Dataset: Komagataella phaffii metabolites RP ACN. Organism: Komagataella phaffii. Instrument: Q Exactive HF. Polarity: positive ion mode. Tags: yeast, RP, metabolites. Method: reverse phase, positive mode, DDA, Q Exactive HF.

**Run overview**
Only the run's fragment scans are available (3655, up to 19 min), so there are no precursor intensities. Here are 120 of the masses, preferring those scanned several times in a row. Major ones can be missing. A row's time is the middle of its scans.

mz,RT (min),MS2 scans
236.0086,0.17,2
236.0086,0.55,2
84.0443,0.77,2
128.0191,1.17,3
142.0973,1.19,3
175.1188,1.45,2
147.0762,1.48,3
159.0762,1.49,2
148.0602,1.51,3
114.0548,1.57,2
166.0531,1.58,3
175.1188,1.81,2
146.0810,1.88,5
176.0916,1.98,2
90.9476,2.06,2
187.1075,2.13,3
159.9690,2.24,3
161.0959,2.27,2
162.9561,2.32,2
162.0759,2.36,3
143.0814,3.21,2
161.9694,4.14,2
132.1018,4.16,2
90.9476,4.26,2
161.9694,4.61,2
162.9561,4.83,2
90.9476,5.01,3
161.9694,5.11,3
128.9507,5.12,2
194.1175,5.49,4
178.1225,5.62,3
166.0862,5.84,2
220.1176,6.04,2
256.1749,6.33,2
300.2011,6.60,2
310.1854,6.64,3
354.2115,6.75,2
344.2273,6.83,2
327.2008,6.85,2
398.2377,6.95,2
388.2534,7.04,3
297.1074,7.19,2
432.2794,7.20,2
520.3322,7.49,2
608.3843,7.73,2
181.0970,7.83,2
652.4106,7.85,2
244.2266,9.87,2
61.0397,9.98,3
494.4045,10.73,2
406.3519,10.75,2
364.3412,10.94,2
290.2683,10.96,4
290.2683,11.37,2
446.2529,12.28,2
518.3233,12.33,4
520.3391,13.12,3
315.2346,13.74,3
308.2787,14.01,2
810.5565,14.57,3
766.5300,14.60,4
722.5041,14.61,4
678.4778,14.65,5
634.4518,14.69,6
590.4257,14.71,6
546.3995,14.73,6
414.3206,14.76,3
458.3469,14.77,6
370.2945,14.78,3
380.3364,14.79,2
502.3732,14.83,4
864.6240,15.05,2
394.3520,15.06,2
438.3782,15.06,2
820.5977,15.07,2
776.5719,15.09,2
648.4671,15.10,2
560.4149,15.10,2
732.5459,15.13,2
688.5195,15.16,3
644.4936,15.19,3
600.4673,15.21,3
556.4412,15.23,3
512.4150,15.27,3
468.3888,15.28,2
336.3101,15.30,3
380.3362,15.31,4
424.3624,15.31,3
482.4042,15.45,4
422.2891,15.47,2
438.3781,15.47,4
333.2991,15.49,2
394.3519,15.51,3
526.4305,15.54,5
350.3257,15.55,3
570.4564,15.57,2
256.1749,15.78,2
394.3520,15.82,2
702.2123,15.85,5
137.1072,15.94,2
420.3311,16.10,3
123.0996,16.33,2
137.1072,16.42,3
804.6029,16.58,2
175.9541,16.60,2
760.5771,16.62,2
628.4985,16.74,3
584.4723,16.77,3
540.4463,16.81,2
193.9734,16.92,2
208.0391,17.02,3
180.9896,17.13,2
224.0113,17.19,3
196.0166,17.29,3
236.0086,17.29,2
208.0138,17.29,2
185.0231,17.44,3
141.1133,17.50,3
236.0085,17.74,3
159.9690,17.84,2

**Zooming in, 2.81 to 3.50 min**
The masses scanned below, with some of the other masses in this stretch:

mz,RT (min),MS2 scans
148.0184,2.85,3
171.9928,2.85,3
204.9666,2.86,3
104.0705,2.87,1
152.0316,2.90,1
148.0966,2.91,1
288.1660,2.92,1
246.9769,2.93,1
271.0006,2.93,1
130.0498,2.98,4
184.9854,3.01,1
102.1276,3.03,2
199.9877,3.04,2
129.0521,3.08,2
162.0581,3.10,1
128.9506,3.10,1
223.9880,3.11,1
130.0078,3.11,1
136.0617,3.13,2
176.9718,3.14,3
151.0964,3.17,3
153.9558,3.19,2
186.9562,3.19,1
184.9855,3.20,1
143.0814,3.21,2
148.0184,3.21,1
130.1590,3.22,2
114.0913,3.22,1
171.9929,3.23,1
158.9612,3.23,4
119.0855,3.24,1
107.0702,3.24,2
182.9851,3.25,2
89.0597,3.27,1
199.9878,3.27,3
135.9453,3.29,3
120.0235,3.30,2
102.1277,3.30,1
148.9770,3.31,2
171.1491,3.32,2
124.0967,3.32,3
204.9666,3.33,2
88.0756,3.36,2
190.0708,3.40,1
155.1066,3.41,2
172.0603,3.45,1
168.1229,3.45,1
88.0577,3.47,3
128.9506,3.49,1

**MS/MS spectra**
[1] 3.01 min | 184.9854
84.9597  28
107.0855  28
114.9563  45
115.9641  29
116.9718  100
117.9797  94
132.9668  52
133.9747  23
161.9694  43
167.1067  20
Reads as inorganic or metal-containing ion. (p = 0.80)

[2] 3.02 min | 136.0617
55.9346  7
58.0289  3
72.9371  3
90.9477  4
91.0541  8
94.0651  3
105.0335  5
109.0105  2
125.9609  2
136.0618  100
Composition C5H6N5+; not identified further.

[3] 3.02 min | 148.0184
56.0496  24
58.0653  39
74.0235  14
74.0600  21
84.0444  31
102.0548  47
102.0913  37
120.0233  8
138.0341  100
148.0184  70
Low-mass fragments fit 74.0235 C2H4NO2+, 56.0496 C3H6N+.

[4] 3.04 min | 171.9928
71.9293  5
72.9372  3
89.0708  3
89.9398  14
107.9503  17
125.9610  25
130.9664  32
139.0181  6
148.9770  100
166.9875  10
Reads as inorganic or metal-containing ion. (p = 0.80)

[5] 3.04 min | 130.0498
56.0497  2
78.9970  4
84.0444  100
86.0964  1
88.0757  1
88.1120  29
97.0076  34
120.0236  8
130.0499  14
Losses from the precursor: CH2O2 to 84.0444. Ion C5H8NO3+, likely [M+H]+ of C5H7NO3; structure open. (p = 0.81). Likely class: Carboxylic acids and derivatives.
Possible structures (probability): 17% glutamic acid, NC(CCC(=O)O)C(=O)O as [M+H-H2O]+ | 12% Pyroglutamic acid, O=C1CCC(C(=O)O)N1 as [M+H]+ | 7% 3,4-dihydro-2H-1,4-oxazine-3-carboxylic acid, O=C(O)C1COC=CN1 as [M+H]+ | 7% 4-Oxoproline, O=C1CNC(C(=O)O)C1 as [M+H]+ | 57% something else

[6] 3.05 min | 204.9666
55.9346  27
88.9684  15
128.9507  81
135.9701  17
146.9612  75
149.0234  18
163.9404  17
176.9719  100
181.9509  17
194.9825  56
Reads as inorganic or metal-containing ion. (p = 0.80)

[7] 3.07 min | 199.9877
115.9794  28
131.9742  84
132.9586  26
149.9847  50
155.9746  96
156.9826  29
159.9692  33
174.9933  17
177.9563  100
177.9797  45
Reads as inorganic or metal-containing ion. (p = 0.80)

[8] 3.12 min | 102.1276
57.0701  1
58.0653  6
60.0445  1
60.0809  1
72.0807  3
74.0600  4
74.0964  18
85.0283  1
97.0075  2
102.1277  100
Losses from the precursor: C2H4 to 74.0964. Assigned product ions: 74.0964 C4H12N+, 58.0653 C3H8N+. Ion C6H16N+, likely [M+H]+ of C6H15N; structure open. (p = 0.89).
Possible structures for C6H15N [M+H]+ (probability): 50% Triethylamine, CCN(CC)CC | 50% something else

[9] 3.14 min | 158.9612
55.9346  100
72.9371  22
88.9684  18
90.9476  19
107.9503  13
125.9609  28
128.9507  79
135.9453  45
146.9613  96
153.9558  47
Reads as inorganic or metal-containing ion. (p = 0.80)

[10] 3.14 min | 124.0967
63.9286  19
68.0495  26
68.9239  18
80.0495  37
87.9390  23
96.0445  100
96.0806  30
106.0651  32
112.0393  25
No confident match or formula.

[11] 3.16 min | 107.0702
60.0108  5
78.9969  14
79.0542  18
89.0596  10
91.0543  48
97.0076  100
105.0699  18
Ion C4H11O3+, likely [M+H]+ of C4H10O3; structure open. Much of the strong signal is not assigned to this ion.

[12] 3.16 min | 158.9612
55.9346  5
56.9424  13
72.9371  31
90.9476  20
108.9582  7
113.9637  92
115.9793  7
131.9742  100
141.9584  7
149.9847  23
Reads as inorganic or metal-containing ion. (p = 0.80)

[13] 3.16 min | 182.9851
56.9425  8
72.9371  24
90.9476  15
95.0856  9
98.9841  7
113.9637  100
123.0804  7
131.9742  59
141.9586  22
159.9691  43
Reads as inorganic or metal-containing ion. This scan alone may not settle the call. (p = 0.78)

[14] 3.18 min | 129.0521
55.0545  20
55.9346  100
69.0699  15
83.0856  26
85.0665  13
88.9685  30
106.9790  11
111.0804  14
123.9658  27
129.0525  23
Ion formula probably C4H10NaO3+.

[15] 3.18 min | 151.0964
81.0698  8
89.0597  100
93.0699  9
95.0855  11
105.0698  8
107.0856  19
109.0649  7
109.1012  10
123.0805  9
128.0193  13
[M+H]+ of C6H14O4; a weak lead is Triethylene glycol, OCCOCCOCCO or something close to it. (p = 0.52). Likely class: Organooxygen compounds.
Possible structures for C6H14O4 [M+H]+ (probability): 46% Triethylene glycol, OCCOCCOCCO | 54% something else

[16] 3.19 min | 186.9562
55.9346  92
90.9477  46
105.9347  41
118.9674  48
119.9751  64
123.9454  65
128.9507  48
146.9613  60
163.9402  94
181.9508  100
Reads as inorganic or metal-containing ion. (p = 0.80)

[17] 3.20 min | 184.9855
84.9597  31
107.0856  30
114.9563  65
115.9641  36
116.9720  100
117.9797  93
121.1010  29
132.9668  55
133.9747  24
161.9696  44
Reads as inorganic or metal-containing ion. (p = 0.80)

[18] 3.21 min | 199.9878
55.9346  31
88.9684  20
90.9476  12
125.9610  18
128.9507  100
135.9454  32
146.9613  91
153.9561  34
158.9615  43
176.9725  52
Reads as inorganic or metal-containing ion. (p = 0.80)

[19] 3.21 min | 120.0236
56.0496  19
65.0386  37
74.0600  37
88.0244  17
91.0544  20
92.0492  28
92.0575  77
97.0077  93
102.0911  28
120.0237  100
Unknown.

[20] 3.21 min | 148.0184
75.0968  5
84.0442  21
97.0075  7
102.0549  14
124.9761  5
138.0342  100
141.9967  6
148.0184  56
No annotation.

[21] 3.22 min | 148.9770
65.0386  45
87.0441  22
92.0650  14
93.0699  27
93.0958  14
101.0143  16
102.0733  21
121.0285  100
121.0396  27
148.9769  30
Unknown.

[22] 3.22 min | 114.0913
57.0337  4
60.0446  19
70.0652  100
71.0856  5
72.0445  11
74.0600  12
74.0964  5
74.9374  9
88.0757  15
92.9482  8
Losses from the precursor: C3H6 to 72.0445. Ion C6H12NO+, likely [M+H]+ of C6H11NO; structure open. (p = 0.80).
Possible structures for C6H11NO [M+H]+ (probability): 20% 2,4,5-trimethyl-2,5-dihydro-1,3-oxazole, CC1=NC(C)OC1C | 80% something else

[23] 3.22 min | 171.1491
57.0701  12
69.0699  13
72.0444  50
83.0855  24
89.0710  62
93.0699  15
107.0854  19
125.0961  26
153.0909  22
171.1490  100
Peaks explained: 125.0961 C8H13O+, 107.0854 C8H11+, 93.0699 C7H9+, 89.0710 C3H9N2O+, 83.0855 C6H11+, 72.0444 C3H6NO+. [M+H]+ of C9H18N2O; best candidate, uncertain: 3-Cyclohexyl-1,1-dimethylurea, CN(C)C(=O)NC1CCCCC1. (p = 0.52).
Possible structures for C9H18N2O [M+H]+ (probability): 52% 3-Cyclohexyl-1,1-dimethylurea, CN(C)C(=O)NC1CCCCC1 | 4% N,N,4,4,6-pentamethyl-5,6-dihydro-1,3-oxazin-2-amine, CC1CC(C)(C)N=C(N(C)C)O1 | 44% something else

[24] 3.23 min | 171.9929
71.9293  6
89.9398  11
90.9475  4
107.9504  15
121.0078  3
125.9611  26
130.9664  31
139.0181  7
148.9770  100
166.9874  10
Reads as inorganic or metal-containing ion. (p = 0.80)

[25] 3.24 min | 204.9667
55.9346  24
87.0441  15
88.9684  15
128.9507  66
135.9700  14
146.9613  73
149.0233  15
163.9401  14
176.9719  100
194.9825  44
Reads as inorganic or metal-containing ion. (p = 0.80)

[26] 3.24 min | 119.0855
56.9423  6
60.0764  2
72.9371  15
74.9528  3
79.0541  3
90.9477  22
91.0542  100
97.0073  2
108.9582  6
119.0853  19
Losses from the precursor: C2H4 to 91.0542. Low-mass fragments fit 91.0542 C7H7+. Formula candidates: C9H11+, score 0.35.

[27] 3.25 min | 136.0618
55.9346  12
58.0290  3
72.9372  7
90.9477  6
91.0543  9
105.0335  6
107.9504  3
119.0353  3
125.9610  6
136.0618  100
Losses from the precursor: NH3 to 119.0353. Composition C5H6N5+; not identified further.

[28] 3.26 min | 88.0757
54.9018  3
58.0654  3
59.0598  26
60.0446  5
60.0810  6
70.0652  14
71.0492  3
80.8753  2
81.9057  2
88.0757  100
Losses from the precursor: H2O to 70.0652, CO to 60.0810, C2H4 to 60.0446, CH2O to 58.0654. Assigned product ions: 70.0652 C4H8N+, 60.0810 C3H10N+. Ion C4H10NO+, likely [M+H]+ of C4H9NO; structure open. (p = 0.99).
Possible structures for C4H9NO [M+H]+ (probability): 14% Butyramide, CCCC(N)=O | 6% Isobutyramide, CC(C)C(N)=O | 5% Morpholine, C1COCCN1 | 4% 3-ethylaziridin-2-ol, CCC1NC1O | 71% something else

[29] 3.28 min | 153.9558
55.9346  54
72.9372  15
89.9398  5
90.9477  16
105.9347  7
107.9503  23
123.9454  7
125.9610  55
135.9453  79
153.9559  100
Likely iron adduct ion: FeC2H5NO2Na+. (p = 0.97)

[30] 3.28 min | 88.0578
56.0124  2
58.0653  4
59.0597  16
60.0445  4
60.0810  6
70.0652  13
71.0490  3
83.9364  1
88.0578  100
No confident match or formula.

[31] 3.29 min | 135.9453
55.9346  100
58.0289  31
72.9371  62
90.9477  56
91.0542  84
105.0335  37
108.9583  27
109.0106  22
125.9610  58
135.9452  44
Reads as inorganic or metal-containing ion. (p = 0.80)

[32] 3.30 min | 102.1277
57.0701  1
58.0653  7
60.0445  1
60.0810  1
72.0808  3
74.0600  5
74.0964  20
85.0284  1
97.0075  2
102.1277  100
Losses from the precursor: C2H4 to 74.0964. Fragment formulas: 74.0964 C4H12N+, 72.0808 C4H10N+, 60.0810 C3H10N+, 58.0653 C3H8N+, 57.0701 C4H9+. Ion C6H16N+, likely [M+H]+ of C6H15N; structure open. (p = 0.89). Likely class: Organonitrogen compounds.
Possible structures for C6H15N [M+H]+ (probability): 50% Triethylamine, CCN(CC)CC | 50% something else

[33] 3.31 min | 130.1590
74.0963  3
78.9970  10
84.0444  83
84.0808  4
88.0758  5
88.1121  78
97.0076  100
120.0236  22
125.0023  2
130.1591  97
Losses from the precursor: C3H6 to 88.1121. Composition C8H20N+; not identified further.

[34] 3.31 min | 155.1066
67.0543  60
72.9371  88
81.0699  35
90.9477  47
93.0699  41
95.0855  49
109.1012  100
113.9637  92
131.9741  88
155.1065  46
Losses from the precursor: CH2O2 to 109.1012, C2H4O2 to 95.0855. Assigned ions: 109.1012 C8H13+, 95.0855 C7H11+, 93.0699 C7H9+, 67.0543 C5H7+. Ion C9H15O2+, likely [M+H]+ of C9H14O2; structure open. (p = 0.85)

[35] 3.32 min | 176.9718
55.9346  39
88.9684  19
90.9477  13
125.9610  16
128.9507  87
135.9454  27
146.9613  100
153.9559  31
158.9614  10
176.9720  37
Reads as inorganic or metal-containing ion. (p = 0.80)

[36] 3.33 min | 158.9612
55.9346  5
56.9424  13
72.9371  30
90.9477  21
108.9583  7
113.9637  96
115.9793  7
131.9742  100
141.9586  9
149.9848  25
Reads as inorganic or metal-containing ion. (p = 0.80)

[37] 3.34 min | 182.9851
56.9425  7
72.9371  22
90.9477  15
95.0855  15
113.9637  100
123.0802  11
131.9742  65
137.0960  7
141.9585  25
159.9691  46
Reads as inorganic or metal-containing ion. (p = 0.80)

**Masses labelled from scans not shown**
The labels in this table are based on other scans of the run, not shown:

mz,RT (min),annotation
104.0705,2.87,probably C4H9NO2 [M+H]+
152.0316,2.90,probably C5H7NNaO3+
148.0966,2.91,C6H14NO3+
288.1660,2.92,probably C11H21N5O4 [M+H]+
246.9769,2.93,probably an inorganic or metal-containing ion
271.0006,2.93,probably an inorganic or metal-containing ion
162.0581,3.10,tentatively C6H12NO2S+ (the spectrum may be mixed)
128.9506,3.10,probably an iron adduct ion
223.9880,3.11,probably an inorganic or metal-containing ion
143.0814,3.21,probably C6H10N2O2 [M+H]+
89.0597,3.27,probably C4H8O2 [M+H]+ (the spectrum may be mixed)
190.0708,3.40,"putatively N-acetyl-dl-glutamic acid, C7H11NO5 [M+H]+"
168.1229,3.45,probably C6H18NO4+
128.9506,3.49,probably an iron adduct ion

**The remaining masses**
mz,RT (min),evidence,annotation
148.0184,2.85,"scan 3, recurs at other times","unassigned (perhaps background, or a peak's tail)"
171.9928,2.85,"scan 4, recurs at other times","probably an inorganic or metal-containing ion (perhaps background, or a peak's tail)"
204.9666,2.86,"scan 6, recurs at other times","probably an inorganic or metal-containing ion (perhaps background, or a peak's tail)"
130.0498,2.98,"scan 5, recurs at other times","probably C5H7NO3 [M+H]+ (perhaps background, or a peak's tail)"
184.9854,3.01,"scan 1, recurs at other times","probably an inorganic or metal-containing ion (perhaps background, or a peak's tail)"
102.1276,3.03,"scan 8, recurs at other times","probably C6H15N [M+H]+ (perhaps background, or a peak's tail)"
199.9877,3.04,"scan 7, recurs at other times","probably an inorganic or metal-containing ion (perhaps background, or a peak's tail)"
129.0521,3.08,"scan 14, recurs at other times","tentatively C4H10NaO3+ (perhaps background, or a peak's tail)"
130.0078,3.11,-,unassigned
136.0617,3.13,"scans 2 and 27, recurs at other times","probably C5H6N5+ (perhaps background, or a peak's tail)"
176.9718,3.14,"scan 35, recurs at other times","probably an inorganic or metal-containing ion (perhaps background, or a peak's tail)"
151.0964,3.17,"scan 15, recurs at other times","tentatively Triethylene glycol or an isomer, C6H14O4 [M+H]+, usually a lab contaminant (perhaps background, or a peak's tail)"
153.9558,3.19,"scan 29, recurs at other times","probably an iron adduct ion (perhaps background, or a peak's tail)"
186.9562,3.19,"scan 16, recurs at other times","probably an inorganic or metal-containing ion (perhaps background, or a peak's tail)"
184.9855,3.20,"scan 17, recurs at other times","probably an inorganic or metal-containing ion (perhaps background, or a peak's tail)"
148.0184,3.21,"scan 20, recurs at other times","unassigned (perhaps background, or a peak's tail)"
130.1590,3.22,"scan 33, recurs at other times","probably C8H20N+ (perhaps background, or a peak's tail)"
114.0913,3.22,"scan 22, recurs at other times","probably C6H11NO [M+H]+ (perhaps background, or a peak's tail)"
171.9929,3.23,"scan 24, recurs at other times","probably an inorganic or metal-containing ion (perhaps background, or a peak's tail)"
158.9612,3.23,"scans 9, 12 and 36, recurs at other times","probably an inorganic or metal-containing ion (perhaps background, or a peak's tail)"
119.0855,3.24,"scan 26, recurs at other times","unassigned (perhaps background, or a peak's tail)"
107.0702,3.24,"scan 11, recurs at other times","probably C4H10O3 [M+H]+ (the spectrum may be mixed) (perhaps background, or a peak's tail)"
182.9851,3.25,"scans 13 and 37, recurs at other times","probably an inorganic or metal-containing ion (perhaps background, or a peak's tail)"
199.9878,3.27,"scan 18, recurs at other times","probably an inorganic or metal-containing ion (perhaps background, or a peak's tail)"
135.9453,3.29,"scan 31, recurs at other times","probably an inorganic or metal-containing ion (perhaps background, or a peak's tail)"
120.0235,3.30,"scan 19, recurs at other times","unassigned (perhaps background, or a peak's tail)"
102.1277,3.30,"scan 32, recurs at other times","probably C6H15N [M+H]+ (perhaps background, or a peak's tail)"
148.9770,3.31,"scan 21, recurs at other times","unassigned (perhaps background, or a peak's tail)"
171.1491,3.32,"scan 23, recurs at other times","tentatively 3-Cyclohexyl-1,1-dimethylurea, C9H18N2O [M+H]+ (perhaps background, or a peak's tail)"
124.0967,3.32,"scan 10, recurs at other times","unassigned (perhaps background, or a peak's tail)"
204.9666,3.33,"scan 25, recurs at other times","probably an inorganic or metal-containing ion (perhaps background, or a peak's tail)"
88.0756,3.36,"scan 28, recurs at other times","probably C4H9NO [M+H]+ (perhaps background, or a peak's tail)"
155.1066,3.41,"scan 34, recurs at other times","probably C9H14O2 [M+H]+ (perhaps background, or a peak's tail)"
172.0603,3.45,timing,probably [M+H-H2O]+ of the molecule that gives 190.0708 (putatively N-acetyl-dl-glutamic acid)
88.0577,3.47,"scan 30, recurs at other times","unassigned (perhaps background, or a peak's tail)"

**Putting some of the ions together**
- At 3.40 min, 2 masses probably come from one molecule, putatively N-acetyl-dl-glutamic acid (C7H11NO5): 190.0708 [M+H]+ and 172.0603 [M+H-H2O]+.